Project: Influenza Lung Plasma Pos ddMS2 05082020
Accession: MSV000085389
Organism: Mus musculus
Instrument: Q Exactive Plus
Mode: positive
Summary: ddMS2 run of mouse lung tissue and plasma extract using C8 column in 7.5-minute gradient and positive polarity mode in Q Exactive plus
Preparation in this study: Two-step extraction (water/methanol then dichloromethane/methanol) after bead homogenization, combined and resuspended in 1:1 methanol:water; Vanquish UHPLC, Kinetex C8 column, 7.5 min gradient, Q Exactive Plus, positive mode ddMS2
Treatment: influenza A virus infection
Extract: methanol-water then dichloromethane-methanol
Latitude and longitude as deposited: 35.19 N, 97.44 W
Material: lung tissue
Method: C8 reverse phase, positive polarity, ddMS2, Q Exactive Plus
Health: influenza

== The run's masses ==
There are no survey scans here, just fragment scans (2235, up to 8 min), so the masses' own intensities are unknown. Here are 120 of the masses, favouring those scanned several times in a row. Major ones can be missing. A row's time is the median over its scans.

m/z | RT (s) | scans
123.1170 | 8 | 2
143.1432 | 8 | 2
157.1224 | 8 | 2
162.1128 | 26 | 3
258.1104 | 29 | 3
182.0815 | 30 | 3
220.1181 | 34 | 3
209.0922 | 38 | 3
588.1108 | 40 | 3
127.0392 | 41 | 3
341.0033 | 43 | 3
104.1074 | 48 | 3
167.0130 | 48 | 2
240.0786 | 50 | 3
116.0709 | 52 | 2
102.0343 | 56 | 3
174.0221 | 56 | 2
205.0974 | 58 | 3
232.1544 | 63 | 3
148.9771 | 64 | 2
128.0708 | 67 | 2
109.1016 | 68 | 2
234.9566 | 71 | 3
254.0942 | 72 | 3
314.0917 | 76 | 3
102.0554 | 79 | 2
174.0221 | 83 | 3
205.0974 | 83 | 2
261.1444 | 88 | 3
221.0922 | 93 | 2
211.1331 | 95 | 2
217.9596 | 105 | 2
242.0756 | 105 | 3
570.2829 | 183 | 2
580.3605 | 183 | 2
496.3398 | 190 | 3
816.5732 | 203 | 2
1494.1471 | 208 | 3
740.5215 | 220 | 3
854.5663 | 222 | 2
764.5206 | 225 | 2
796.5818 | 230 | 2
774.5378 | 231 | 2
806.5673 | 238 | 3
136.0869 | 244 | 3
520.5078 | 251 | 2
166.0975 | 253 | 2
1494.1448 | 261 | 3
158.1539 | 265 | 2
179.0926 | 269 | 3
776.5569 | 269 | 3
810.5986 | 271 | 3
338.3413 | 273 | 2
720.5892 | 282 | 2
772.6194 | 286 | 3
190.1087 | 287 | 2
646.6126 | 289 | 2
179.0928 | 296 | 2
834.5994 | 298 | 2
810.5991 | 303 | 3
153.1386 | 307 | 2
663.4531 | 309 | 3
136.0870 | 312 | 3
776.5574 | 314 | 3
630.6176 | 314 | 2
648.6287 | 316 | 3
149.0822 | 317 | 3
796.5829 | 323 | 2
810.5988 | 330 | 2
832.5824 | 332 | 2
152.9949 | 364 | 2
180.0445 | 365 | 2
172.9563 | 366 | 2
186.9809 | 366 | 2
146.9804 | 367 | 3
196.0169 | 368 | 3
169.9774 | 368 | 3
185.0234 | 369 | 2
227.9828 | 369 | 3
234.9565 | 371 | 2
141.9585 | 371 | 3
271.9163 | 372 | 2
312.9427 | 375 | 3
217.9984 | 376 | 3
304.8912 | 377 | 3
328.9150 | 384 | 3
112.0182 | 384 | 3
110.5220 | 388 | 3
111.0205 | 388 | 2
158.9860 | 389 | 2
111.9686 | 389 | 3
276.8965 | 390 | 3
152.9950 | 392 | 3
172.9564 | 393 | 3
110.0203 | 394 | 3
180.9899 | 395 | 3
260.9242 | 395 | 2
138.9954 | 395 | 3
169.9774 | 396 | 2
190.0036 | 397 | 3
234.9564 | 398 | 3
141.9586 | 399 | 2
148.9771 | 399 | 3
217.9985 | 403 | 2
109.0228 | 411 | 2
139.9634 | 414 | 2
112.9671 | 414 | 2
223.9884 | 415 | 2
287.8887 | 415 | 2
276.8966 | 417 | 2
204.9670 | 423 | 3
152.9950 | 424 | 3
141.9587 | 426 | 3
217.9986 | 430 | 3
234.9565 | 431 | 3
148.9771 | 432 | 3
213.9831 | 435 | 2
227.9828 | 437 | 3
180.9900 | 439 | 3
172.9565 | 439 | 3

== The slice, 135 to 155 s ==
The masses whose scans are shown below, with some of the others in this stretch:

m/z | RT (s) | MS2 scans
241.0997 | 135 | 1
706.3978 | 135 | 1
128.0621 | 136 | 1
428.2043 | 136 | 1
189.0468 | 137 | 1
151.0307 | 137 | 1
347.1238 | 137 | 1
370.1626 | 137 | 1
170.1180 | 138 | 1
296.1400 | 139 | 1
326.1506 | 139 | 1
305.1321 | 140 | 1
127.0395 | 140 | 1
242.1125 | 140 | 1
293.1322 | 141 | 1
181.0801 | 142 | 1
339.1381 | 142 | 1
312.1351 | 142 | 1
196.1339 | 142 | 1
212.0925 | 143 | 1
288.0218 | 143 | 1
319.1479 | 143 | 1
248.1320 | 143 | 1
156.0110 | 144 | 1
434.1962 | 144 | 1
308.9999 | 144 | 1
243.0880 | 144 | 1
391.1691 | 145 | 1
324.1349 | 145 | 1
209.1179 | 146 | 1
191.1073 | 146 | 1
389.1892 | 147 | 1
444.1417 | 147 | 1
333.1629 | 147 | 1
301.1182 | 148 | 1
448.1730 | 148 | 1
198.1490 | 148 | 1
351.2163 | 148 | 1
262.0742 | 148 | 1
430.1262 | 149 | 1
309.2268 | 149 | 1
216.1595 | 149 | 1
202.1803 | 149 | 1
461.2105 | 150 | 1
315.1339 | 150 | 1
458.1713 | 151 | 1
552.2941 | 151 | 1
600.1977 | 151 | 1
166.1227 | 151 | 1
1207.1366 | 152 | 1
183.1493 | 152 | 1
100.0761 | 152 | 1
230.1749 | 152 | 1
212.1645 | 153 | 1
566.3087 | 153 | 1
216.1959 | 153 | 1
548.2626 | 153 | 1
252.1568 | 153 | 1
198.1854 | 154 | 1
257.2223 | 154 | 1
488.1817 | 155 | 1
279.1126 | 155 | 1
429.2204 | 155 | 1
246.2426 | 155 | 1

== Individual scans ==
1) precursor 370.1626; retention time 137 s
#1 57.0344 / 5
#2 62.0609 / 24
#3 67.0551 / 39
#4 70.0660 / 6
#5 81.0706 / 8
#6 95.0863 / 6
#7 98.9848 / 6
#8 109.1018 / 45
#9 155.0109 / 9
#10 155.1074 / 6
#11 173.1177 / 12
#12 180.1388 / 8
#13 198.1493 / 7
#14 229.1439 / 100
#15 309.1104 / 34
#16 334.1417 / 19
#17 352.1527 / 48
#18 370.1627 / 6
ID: A weak lead: LPE 9:1;O, C14H28NO8P, [M+H]+.
Fragment ions: 57.0344: C3H5O+ | 62.0609: C2H8NO+ | 67.0551: C5H7+ | 70.0660: C4H8N+ | 81.0706: C6H9+ | 95.0863: C7H11+ | 98.9848: H4O4P+ | 109.1018: C8H13+ | 155.0109: C3H8O5P+ | 155.1074: C9H15O2+ | 173.1177: C9H17O3+ | 180.1388: C11H18NO+ | 198.1493: C11H20NO2+ | 229.1439: C12H21O4+ | 309.1104: C12H22O7P+ | 352.1527: C14H27NO7P+ | 370.1627: C14H29NO8P+ precursor

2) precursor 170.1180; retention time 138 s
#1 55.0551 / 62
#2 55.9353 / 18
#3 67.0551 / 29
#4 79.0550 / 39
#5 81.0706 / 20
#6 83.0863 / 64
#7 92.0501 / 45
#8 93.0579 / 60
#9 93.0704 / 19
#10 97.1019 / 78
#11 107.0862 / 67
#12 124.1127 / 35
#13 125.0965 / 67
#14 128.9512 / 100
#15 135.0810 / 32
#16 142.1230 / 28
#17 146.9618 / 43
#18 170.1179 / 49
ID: Ion formula C9H16NO2+; adduct and structure open.
Fragment ions: 55.0551: C4H7+ | 67.0551: C5H7+ | 79.0550: C6H7+ | 81.0706: C6H9+ | 83.0863: C6H11+ | 92.0501: C6H6N+ | 93.0579: C6H7N+• | 93.0704: C7H9+ | 97.1019: C7H13+ | 107.0862: C8H11+ | 124.1127: C8H14N+ | 125.0965: C8H13O+ | 135.0810: C9H11O+ | 142.1230: C8H16NO+ | 170.1179: C9H16NO2+ precursor

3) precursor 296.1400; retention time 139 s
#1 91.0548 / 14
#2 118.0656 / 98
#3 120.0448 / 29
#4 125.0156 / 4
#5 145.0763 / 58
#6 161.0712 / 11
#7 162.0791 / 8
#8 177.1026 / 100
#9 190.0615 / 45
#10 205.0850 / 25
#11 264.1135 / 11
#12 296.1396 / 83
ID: Formula candidates: C17H18N3O2+, score 0.84. If right, neutral C17H17N3O2, [M+H]+. Assuming C17H18N3O2+: peaks explained: 264.1135 C16H14N3O+, 190.0615 C9H8N3O2+, 177.1026 C10H13N2O+, 161.0712 C9H9N2O+, 145.0763 C9H9N2+, 120.0448 C7H6NO+, 118.0656 C8H8N+, 91.0548 C7H7+.

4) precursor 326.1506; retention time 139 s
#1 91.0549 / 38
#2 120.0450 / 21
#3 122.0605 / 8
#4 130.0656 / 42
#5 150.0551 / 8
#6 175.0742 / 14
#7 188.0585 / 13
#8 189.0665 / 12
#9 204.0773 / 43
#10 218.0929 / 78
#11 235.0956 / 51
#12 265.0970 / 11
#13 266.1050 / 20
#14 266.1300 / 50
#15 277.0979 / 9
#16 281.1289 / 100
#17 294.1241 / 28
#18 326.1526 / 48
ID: Tentative composition C18H20N3O3+. This scan alone may not settle the call.
Fragment ions: 91.0549: C7H7+ | 120.0450: C7H6NO+ | 122.0605: C7H8NO+ | 130.0656: C9H8N+ | 150.0551: C8H8NO2+ | 175.0742: C9H9N3O+• | 188.0585: C10H8N2O2+• | 189.0665: C10H9N2O2+ | 204.0773: C10H10N3O2+ | 218.0929: C11H12N3O2+ | 235.0956: C11H13N3O3+• | 266.1300: C16H16N3O+ | 277.0979: C17H13N2O2+ | 281.1289: C17H17N2O2+ | 294.1241: C17H16N3O2+ | 326.1526: C18H20N3O3+ precursor

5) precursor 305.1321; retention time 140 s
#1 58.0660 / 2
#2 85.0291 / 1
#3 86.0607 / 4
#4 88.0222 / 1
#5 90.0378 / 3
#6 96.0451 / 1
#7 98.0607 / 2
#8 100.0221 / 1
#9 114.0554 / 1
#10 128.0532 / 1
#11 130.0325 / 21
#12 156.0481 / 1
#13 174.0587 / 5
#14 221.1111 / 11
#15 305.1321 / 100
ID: Likely formula C16H20N2O2S ([M+H]+, ion C16H21N2O2S+).
Fragment ions: 58.0660: C3H8N+ | 85.0291: C4H5O2+ | 86.0607: C4H8NO+ | 88.0222: C3H6NS+ | 90.0378: C3H8NS+ | 96.0451: C5H6NO+ | 98.0607: C5H8NO+ | 100.0221: C4H6NS+ | 114.0554: C5H8NO2+ | 128.0532: C6H10NS+ | 130.0325: C5H8NOS+ | 156.0481: C7H10NOS+ | 174.0587: C7H12NO2S+ | 221.1111: C12H17N2S+ | 305.1321: C16H21N2O2S+ precursor

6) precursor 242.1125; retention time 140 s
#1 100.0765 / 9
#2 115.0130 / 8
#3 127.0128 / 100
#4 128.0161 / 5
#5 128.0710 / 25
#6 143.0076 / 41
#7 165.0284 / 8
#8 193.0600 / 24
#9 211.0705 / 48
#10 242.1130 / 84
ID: Losses from the precursor: CH5N to 211.0705. By mass alone: 100.0765 C5H10NO+.

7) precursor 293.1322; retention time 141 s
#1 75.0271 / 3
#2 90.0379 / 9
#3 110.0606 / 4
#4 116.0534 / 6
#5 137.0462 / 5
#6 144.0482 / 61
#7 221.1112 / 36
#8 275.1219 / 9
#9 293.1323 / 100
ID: Tentative composition C15H21N2O2S+.
Fragment ions: 75.0271: C3H7S+ | 90.0379: C3H8NS+ | 110.0606: C6H8NO+ | 116.0534: C5H10NS+ | 144.0482: C6H10NOS+ | 221.1112: C12H17N2S+ | 275.1219: C15H19N2OS+ | 293.1323: C15H21N2O2S+ precursor

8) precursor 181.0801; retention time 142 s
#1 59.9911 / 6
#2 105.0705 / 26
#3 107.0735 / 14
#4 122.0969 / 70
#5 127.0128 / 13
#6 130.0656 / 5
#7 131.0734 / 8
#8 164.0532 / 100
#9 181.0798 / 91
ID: Likely formula C9H12N2S ([M+H]+, ion C9H13N2S+). Class: Benzene and substituted derivatives.
Structure candidates for C9H12N2S [M+H]+, most likely first: 45% (2,6-dimethylphenyl)thiourea, Cc1cccc(C)c1NC(N)=S | 55% not listed
Fragment ions: 59.9911: CH2NS+ | 105.0705: C8H9+ | 107.0735: C7H9N+• | 122.0969: C8H12N+ | 130.0656: C9H8N+ | 164.0532: C9H10NS+ | 181.0798: C9H13N2S+ precursor

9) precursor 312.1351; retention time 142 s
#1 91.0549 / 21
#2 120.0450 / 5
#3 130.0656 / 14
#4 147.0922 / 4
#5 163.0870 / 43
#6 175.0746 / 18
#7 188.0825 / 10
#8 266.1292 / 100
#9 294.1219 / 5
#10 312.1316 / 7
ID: Likely formula C17H17N3O3 ([M+H]+, ion C17H18N3O3+). This scan alone may not settle the call.
Structure candidates for C17H17N3O3 [M+H]+, most likely first: 7% CC(=NNC(=O)C(=O)NCc1ccccc1)c1ccccc1O (in silico) | 3% N-benzyl-N'-[(E)-1-(4-hydroxyphenyl)ethylideneamino]oxamide, CC(=NNC(=O)C(=O)NCc1ccccc1)c1ccc(O)cc1 | 90% not listed
Fragment ions: 91.0549: C7H7+ | 120.0450: C7H6NO+ | 130.0656: C9H8N+ | 147.0922: C9H11N2+ | 163.0870: C9H11N2O+ | 175.0746: C9H9N3O+• | 188.0825: C10H10N3O+ | 266.1292: C16H16N3O+

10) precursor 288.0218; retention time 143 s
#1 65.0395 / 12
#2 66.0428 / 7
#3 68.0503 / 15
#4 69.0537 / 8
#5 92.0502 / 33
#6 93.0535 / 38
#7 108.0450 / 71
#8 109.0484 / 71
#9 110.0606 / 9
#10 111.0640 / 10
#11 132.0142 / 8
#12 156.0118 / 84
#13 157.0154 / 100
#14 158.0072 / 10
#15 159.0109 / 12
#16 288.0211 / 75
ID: Tentative composition C10H11ClN3O3S+. This scan alone may not settle the call.
Fragment ions: 65.0395: C5H5+ | 68.0503: C4H6N+ | 92.0502: C6H6N+ | 108.0450: C6H6NO+ | 110.0606: C6H8NO+ | 156.0118: C6H6NO2S+ | 159.0109: C4H5N3O2S+• | 288.0211: C10H11ClN3O3S+ precursor

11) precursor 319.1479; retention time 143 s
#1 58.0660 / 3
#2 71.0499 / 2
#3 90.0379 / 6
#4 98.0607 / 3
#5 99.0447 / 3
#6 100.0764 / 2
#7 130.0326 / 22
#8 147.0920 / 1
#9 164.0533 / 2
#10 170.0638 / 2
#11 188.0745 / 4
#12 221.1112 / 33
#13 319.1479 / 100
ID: By mass alone: 100.0764 C5H10NO+, 99.0447 C5H7O2+, 98.0607 C5H8NO+, 71.0499 C4H7O+, 58.0660 C3H8N+. Formula candidates: C17H23N2O2S+, score 0.43.

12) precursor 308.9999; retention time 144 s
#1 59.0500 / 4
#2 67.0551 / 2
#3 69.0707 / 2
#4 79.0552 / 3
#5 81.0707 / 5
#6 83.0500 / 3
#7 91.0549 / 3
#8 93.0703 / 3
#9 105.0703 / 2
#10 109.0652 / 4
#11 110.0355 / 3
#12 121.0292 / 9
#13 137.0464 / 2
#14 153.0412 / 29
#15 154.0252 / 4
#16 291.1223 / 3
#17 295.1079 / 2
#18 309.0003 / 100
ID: By mass alone: 105.0703 C8H9+, 93.0703 C7H9+, 91.0549 C7H7+, 83.0500 C5H7O+, 81.0707 C6H9+, 79.0552 C6H7+, 69.0707 C5H9+, 67.0551 C5H7+, 59.0500 C3H7O+.

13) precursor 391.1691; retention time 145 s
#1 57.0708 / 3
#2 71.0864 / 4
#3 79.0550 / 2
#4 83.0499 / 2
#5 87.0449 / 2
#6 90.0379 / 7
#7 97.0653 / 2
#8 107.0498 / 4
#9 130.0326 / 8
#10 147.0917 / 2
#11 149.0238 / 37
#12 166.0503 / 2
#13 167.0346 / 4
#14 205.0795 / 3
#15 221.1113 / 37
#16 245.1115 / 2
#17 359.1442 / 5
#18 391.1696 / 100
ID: Losses from the precursor: CH4O to 359.1442. Formula candidates: C20H27N2O4S+, score 0.51. If right, neutral C20H26N2O4S, [M+H]+. Assuming C20H27N2O4S+: assigned product ions: 359.1442 C19H23N2O3S+, 245.1115 C14H17N2S+, 221.1113 C12H17N2S+, 167.0346 C8H7O4+, 166.0503 C8H8NO3+, 149.0238 C8H5O3+, 147.0917 C9H11N2+, 130.0326 C5H8NOS+, 107.0498 C7H7O+, 97.0653 C6H9O+, 90.0379 C3H8NS+, 87.0449 C4H7O2+, 83.0499 C5H7O+, 79.0550 C6H7+, 71.0864 C5H11+, 57.0708 C4H9+.

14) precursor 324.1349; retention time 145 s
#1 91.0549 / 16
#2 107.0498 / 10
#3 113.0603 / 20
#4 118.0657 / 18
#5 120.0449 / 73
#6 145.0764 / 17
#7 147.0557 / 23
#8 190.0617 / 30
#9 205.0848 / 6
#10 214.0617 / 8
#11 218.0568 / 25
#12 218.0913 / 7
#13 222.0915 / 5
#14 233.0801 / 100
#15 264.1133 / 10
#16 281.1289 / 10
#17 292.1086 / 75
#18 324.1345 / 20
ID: Ion formula C18H18N3O3+; adduct and structure open. This scan alone may not settle the call.
Fragment ions: 91.0549: C7H7+ | 107.0498: C7H7O+ | 113.0603: C6H9O2+ | 118.0657: C8H8N+ | 120.0449: C7H6NO+ | 145.0764: C9H9N2+ | 147.0557: C8H7N2O+ | 190.0617: C9H8N3O2+ | 214.0617: C11H8N3O2+ | 218.0568: C10H8N3O3+ | 233.0801: C11H11N3O3+• | 281.1289: C17H17N2O2+ | 292.1086: C17H14N3O2+ | 324.1345: C18H18N3O3+ precursor

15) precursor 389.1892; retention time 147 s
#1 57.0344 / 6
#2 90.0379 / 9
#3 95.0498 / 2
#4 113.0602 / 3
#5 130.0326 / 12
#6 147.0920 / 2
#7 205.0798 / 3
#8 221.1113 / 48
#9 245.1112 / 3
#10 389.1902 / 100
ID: Likely formula C21H28N2O3S ([M+H]+, ion C21H29N2O3S+). Class: Benzene and substituted derivatives.
Fragment ions: 57.0344: C3H5O+ | 90.0379: C3H8NS+ | 95.0498: C6H7O+ | 113.0602: C6H9O2+ | 130.0326: C5H8NOS+ | 147.0920: C9H11N2+ | 205.0798: C11H13N2S+ | 221.1113: C12H17N2S+ | 245.1112: C14H17N2S+ | 389.1902: C21H29N2O3S+ precursor

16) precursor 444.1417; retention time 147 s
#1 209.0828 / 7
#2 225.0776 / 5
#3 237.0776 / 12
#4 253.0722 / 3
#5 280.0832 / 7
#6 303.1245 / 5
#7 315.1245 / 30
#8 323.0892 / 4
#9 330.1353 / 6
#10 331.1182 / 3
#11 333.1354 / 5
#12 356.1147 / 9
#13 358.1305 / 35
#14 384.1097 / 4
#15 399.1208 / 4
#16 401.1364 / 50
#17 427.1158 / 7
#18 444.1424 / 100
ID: Reads as metal adduct ion.

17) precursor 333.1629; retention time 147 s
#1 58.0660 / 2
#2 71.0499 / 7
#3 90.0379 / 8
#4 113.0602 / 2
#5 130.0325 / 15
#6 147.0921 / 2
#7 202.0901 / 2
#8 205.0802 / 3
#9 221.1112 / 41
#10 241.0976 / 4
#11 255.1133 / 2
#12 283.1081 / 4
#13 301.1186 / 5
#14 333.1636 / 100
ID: Formula candidates: C18H25N2O2S+, score 0.86. If right, neutral C18H24N2O2S, [M+H]+. Assuming C18H25N2O2S+: fragments: 255.1133 C15H15N2O2+, 241.0976 C14H13N2O2+, 221.1112 C12H17N2S+, 205.0802 C11H13N2S+, 202.0901 C9H16NO2S+, 147.0921 C9H11N2+, 130.0325 C5H8NOS+, 113.0602 C6H9O2+, 90.0379 C3H8NS+, 71.0499 C4H7O+, 58.0660 C3H8N+.

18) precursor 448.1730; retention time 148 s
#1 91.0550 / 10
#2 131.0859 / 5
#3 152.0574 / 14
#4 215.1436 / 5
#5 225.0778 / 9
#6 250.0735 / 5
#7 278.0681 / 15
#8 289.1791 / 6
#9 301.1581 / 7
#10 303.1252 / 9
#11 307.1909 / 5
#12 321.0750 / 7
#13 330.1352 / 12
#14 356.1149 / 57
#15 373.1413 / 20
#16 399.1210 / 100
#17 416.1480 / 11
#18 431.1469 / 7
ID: Losses from the precursor: CH4O to 416.1480. By mass alone: 91.0550 C7H7+. Formula candidates: C22H30N3O3S2+, score 0.42; C21H26N3O8+, score 0.17.

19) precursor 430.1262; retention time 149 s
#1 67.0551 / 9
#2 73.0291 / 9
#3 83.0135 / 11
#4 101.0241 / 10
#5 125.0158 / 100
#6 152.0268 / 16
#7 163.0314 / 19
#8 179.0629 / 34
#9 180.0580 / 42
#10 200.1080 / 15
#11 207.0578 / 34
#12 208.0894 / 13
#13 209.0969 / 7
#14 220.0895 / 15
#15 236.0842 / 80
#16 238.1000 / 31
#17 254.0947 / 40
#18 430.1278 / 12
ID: Likely formula C19H24ClNO8 ([M+H]+, ion C19H25ClNO8+).
Structure candidates for C19H24ClNO8 [M+H]+, most likely first: 15% CN(OC1OC(C(=O)O)C(O)C(O)C1O)C1(c2ccccc2Cl)CCCCC1=O (in silico) | 85% not listed
Fragment ions: 67.0551: C5H7+ | 73.0291: C3H5O2+ | 83.0135: C4H3O2+ | 101.0241: C4H5O3+ | 125.0158: C7H6Cl+ | 152.0268: C8H7ClN+ | 163.0314: C10H8Cl+ | 179.0629: C11H12Cl+ | 180.0580: C10H11ClN+ | 200.1080: C13H14NO+ | 207.0578: C12H12ClO+ | 208.0894: C12H15ClN+ | 209.0969: C15H13O+ | 220.0895: C13H15ClN+ | 236.0842: C13H15ClNO+ | 238.1000: C13H17ClNO+ | 254.0947: C13H17ClNO2+ | 430.1278: C19H25ClNO8+ precursor

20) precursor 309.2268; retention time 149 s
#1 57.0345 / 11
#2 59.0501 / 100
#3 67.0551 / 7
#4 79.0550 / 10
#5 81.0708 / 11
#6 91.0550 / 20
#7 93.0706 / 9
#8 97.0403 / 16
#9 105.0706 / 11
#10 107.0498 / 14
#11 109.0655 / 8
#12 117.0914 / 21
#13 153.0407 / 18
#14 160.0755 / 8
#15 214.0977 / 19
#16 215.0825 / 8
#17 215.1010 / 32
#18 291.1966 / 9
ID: Likely formula C15H32O6 ([M+H]+, ion C15H33O6+). Class: Organooxygen compounds. This scan alone may not settle the call.
Structure candidates for C15H32O6 [M+H]+, most likely first: 12% PPG (5), CC(O)COC(C)COC(C)COC(C)COC(C)CO | 88% not listed
Fragment ions: 57.0345: C3H5O+ | 59.0501: C3H7O+ | 67.0551: C5H7+ | 79.0550: C6H7+ | 81.0708: C6H9+ | 91.0550: C7H7+ | 93.0706: C7H9+ | 105.0706: C8H9+ | 107.0498: C7H7O+ | 109.0655: C7H9O+ | 117.0914: C6H13O2+ | 153.0407: C4H9O6+

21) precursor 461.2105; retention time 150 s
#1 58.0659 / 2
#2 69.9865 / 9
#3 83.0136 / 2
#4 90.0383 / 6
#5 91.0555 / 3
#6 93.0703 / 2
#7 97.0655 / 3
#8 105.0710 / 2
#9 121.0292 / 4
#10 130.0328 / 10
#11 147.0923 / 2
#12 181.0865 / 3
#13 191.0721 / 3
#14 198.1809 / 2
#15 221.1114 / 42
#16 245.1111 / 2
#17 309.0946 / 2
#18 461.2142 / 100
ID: By mass alone: 147.0923 C9H11N2+, 105.0710 C8H9+, 97.0655 C6H9O+, 93.0703 C7H9+, 91.0555 C7H7+, 83.0136 C4H3O2+, 58.0659 C3H8N+. Formula candidates: C24H33N2O5S+, score 0.38.

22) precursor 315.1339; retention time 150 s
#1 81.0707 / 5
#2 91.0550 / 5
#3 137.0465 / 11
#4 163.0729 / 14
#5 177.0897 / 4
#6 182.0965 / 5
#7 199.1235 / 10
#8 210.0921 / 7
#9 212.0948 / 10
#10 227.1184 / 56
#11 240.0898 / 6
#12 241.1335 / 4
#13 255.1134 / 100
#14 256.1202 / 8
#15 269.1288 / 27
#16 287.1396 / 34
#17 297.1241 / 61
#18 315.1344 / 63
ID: [M+H]+ of C17H18N2O4; a weak lead is C=CC1=C(C)C(=O)NC1=Cc1[nH]c(C=O)c(CCC(=O)O)c1C or something close to it. Class: Tetrapyrroles and derivatives.
Structure candidates for C17H18N2O4 [M+H]+, most likely first: 41% C=CC1=C(C)C(=O)NC1=Cc1[nH]c(C=O)c(CCC(=O)O)c1C | 23% C=CC1=C(C)C(=Cc2[nH]c(C=O)c(CCC(=O)O)c2C)NC1=O | 36% not listed
Fragment ions: 81.0707: C6H9+ | 91.0550: C7H7+ | 163.0729: C5H11N2O4+ | 199.1235: C13H15N2+ | 210.0921: C14H12NO+ | 227.1184: C14H15N2O+ | 255.1134: C15H15N2O2+ | 269.1288: C16H17N2O2+ | 287.1396: C16H19N2O3+ | 297.1241: C17H17N2O3+ | 315.1344: C17H19N2O4+ precursor

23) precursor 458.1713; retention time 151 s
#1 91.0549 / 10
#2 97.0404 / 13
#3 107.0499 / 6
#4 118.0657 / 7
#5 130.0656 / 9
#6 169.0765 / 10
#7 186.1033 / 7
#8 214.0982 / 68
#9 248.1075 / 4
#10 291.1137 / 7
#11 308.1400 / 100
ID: Tentative composition C26H24N3O5+.
Fragment ions: 91.0549: C7H7+ | 97.0404: C4H5N2O+ | 107.0499: C7H7O+ | 118.0657: C8H8N+ | 130.0656: C9H8N+ | 169.0765: C11H9N2+ | 186.1033: C11H12N3+ | 214.0982: C12H12N3O+ | 248.1075: C17H14NO+ | 291.1137: C18H15N2O2+ | 308.1400: C18H18N3O2+

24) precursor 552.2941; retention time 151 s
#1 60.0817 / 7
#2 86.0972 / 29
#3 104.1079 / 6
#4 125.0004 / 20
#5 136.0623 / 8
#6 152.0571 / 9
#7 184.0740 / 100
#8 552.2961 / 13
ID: By mass alone: 104.1079 C5H14NO+, 86.0972 C5H12N+, 60.0817 C3H10N+.

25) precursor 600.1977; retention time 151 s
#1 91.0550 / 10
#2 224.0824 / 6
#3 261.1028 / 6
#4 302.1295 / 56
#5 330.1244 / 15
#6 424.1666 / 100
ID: [M+H]+ of C32H29N3O9; a weak lead is O=C(O)C1OC(Oc2c(Cc3ccc(O)cc3)nc3c(Cc4ccccc4)nc(-c4ccc(O)cc4)cn23)C(O)C(O)C1O or something close to it.
Structure candidates for C32H29N3O9 [M+H]+, most likely first: 39% O=C(O)C1OC(Oc2c(Cc3ccc(O)cc3)nc3c(Cc4ccccc4)nc(-c4ccc(O)cc4)cn23)C(O)C(O)C1O | 61% not listed
Fragment ions: 91.0550: C7H7+ | 224.0824: C13H10N3O+ | 261.1028: C17H13N2O+ | 302.1295: C19H16N3O+ | 330.1244: C20H16N3O2+ | 424.1666: C26H22N3O3+

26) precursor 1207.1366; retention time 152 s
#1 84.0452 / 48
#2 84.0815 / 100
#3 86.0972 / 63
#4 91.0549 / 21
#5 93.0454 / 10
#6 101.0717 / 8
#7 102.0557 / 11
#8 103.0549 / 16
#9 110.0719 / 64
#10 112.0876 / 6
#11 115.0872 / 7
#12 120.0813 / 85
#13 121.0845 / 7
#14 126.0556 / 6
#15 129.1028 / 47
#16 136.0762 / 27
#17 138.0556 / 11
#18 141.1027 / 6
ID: By mass alone: 138.0556 C7H8NO2+, 126.0556 C6H8NO2+, 120.0813 C8H10N+, 115.0872 C5H11N2O+, 112.0876 C5H10N3+, 110.0719 C5H8N3+, 103.0549 C8H7+, 102.0557 C4H8NO2+, 101.0717 C4H9N2O+, 93.0454 C5H5N2+, 91.0549 C7H7+, 86.0972 C5H12N+, 84.0815 C5H10N+, 84.0452 C4H6NO+.

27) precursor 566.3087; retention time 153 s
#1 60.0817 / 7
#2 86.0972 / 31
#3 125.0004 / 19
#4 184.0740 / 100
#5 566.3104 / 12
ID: Tentative composition C24H50NNaO10P+. Another ion of the same compound would help confirm this.
Fragment ions: 60.0817: C3H10N+ | 86.0972: C5H12N+ | 566.3104: C24H50NNaO10P+ precursor

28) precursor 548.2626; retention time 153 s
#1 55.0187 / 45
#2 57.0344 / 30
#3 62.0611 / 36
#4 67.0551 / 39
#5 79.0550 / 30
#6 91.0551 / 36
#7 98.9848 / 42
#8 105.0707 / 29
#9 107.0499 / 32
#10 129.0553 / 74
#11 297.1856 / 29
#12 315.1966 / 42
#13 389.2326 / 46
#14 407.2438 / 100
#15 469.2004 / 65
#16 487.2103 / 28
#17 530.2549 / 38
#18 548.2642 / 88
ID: Tentative composition C25H43NO10P+.
Fragment ions: 55.0187: C3H3O+ | 57.0344: C3H5O+ | 62.0611: C2H8NO+ | 67.0551: C5H7+ | 79.0550: C6H7+ | 91.0551: C7H7+ | 98.9848: H4O4P+ | 105.0707: C8H9+ | 107.0499: C7H7O+ | 129.0553: C6H9O3+ | 315.1966: C20H27O3+ | 389.2326: C16H38O8P+ | 407.2438: C23H35O6+ | 469.2004: C23H34O8P+ | 487.2103: C23H36O9P+ | 530.2549: C25H41NO9P+ | 548.2642: C25H43NO10P+ precursor

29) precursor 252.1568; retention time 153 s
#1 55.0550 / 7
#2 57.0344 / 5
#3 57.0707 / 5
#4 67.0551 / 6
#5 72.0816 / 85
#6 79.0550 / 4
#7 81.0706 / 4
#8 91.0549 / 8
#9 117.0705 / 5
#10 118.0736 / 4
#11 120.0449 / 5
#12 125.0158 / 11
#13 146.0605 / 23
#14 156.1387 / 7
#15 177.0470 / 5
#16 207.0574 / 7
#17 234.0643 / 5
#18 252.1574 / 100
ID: Tentative composition C12H23NNaO3+.
Fragment ions: 55.0550: C4H7+ | 57.0344: C3H5O+ | 57.0707: C4H9+ | 67.0551: C5H7+ | 72.0816: C4H10N+ | 79.0550: C6H7+ | 81.0706: C6H9+ | 91.0549: C7H7+ | 117.0705: C9H9+ | 156.1387: C9H18NO+ | 252.1574: C12H23NNaO3+ precursor

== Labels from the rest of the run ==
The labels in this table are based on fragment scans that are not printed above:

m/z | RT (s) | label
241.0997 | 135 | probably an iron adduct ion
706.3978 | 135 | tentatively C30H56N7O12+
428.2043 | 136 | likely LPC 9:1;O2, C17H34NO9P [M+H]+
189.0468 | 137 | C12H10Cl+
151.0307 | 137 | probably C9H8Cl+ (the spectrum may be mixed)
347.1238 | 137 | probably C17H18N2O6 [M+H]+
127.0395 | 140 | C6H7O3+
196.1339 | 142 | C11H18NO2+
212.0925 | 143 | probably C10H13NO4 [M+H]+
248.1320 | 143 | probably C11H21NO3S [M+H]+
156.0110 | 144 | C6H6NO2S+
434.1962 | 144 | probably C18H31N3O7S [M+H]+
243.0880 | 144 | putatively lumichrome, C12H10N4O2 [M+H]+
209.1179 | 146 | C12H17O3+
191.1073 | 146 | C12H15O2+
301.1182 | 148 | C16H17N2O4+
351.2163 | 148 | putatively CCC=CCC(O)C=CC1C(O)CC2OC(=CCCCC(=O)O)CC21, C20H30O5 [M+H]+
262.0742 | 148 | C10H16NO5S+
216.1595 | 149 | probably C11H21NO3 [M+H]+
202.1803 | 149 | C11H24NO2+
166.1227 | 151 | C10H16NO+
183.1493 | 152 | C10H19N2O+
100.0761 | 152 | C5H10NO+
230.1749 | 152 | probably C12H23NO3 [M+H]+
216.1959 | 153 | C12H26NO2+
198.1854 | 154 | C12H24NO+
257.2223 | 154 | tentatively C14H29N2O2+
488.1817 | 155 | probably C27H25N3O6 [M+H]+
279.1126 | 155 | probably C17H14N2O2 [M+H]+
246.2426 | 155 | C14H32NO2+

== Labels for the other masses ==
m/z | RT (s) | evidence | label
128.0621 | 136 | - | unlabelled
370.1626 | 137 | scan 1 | tentatively LPE 9:1;O, C14H28NO8P [M+H]+
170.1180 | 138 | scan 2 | C9H16NO2+
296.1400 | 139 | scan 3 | unlabelled
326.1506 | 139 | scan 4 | tentatively C18H20N3O3+
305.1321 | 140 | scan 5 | probably C16H20N2O2S [M+H]+
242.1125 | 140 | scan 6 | unlabelled
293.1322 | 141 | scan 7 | tentatively C15H21N2O2S+
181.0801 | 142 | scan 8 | probably C9H12N2S [M+H]+
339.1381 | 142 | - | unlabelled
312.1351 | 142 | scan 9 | probably C17H17N3O3 [M+H]+
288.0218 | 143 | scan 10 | tentatively C10H11ClN3O3S+
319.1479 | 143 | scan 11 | unlabelled
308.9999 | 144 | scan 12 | unlabelled
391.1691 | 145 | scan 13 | unlabelled
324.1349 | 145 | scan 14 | probably C18H18N3O3+
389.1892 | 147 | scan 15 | probably C21H28N2O3S [M+H]+
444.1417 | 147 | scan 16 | probably a metal adduct ion
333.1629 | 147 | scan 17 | unlabelled
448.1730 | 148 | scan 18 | unlabelled
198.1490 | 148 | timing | probably [M+H-H2O]+ of the molecule that gives 216.1595 (C11H21NO3)
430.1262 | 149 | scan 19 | probably C19H24ClNO8 [M+H]+
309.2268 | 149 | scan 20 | probably C15H32O6 [M+H]+
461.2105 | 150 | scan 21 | unlabelled
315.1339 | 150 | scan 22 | tentatively C=CC1=C(C)C(=O)NC1=Cc1[nH]c(C=O)c(CCC(=O)O)c1C or an isomer, C17H18N2O4 [M+H]+
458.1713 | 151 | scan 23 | tentatively C26H24N3O5+
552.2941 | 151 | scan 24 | unlabelled
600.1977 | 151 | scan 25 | tentatively O=C(O)C1OC(Oc2c(Cc3ccc(O)cc3)nc3c(Cc4ccccc4)nc(-c4ccc(O)cc4)cn23)C(O)C(O)C1O or an isomer, C32H29N3O9 [M+H]+
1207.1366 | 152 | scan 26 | unlabelled
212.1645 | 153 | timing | probably [M+H-H2O]+ of the molecule that gives 230.1749 (C12H23NO3)
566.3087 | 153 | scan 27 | tentatively C24H50NNaO10P+
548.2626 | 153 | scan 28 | tentatively C25H43NO10P+
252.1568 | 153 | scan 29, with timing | probably [M+Na]+ of the molecule that gives 230.1749 (C12H23NO3)
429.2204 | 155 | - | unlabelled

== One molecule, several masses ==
- At 149 s, 2 masses probably come from one molecule, C11H21NO3: 216.1595 [M+H]+ and 198.1490 [M+H-H2O]+.
- At 152 s, 3 masses probably come from one molecule, C12H23NO3: 230.1749 [M+H]+, 252.1568 [M+Na]+ and 212.1645 [M+H-H2O]+.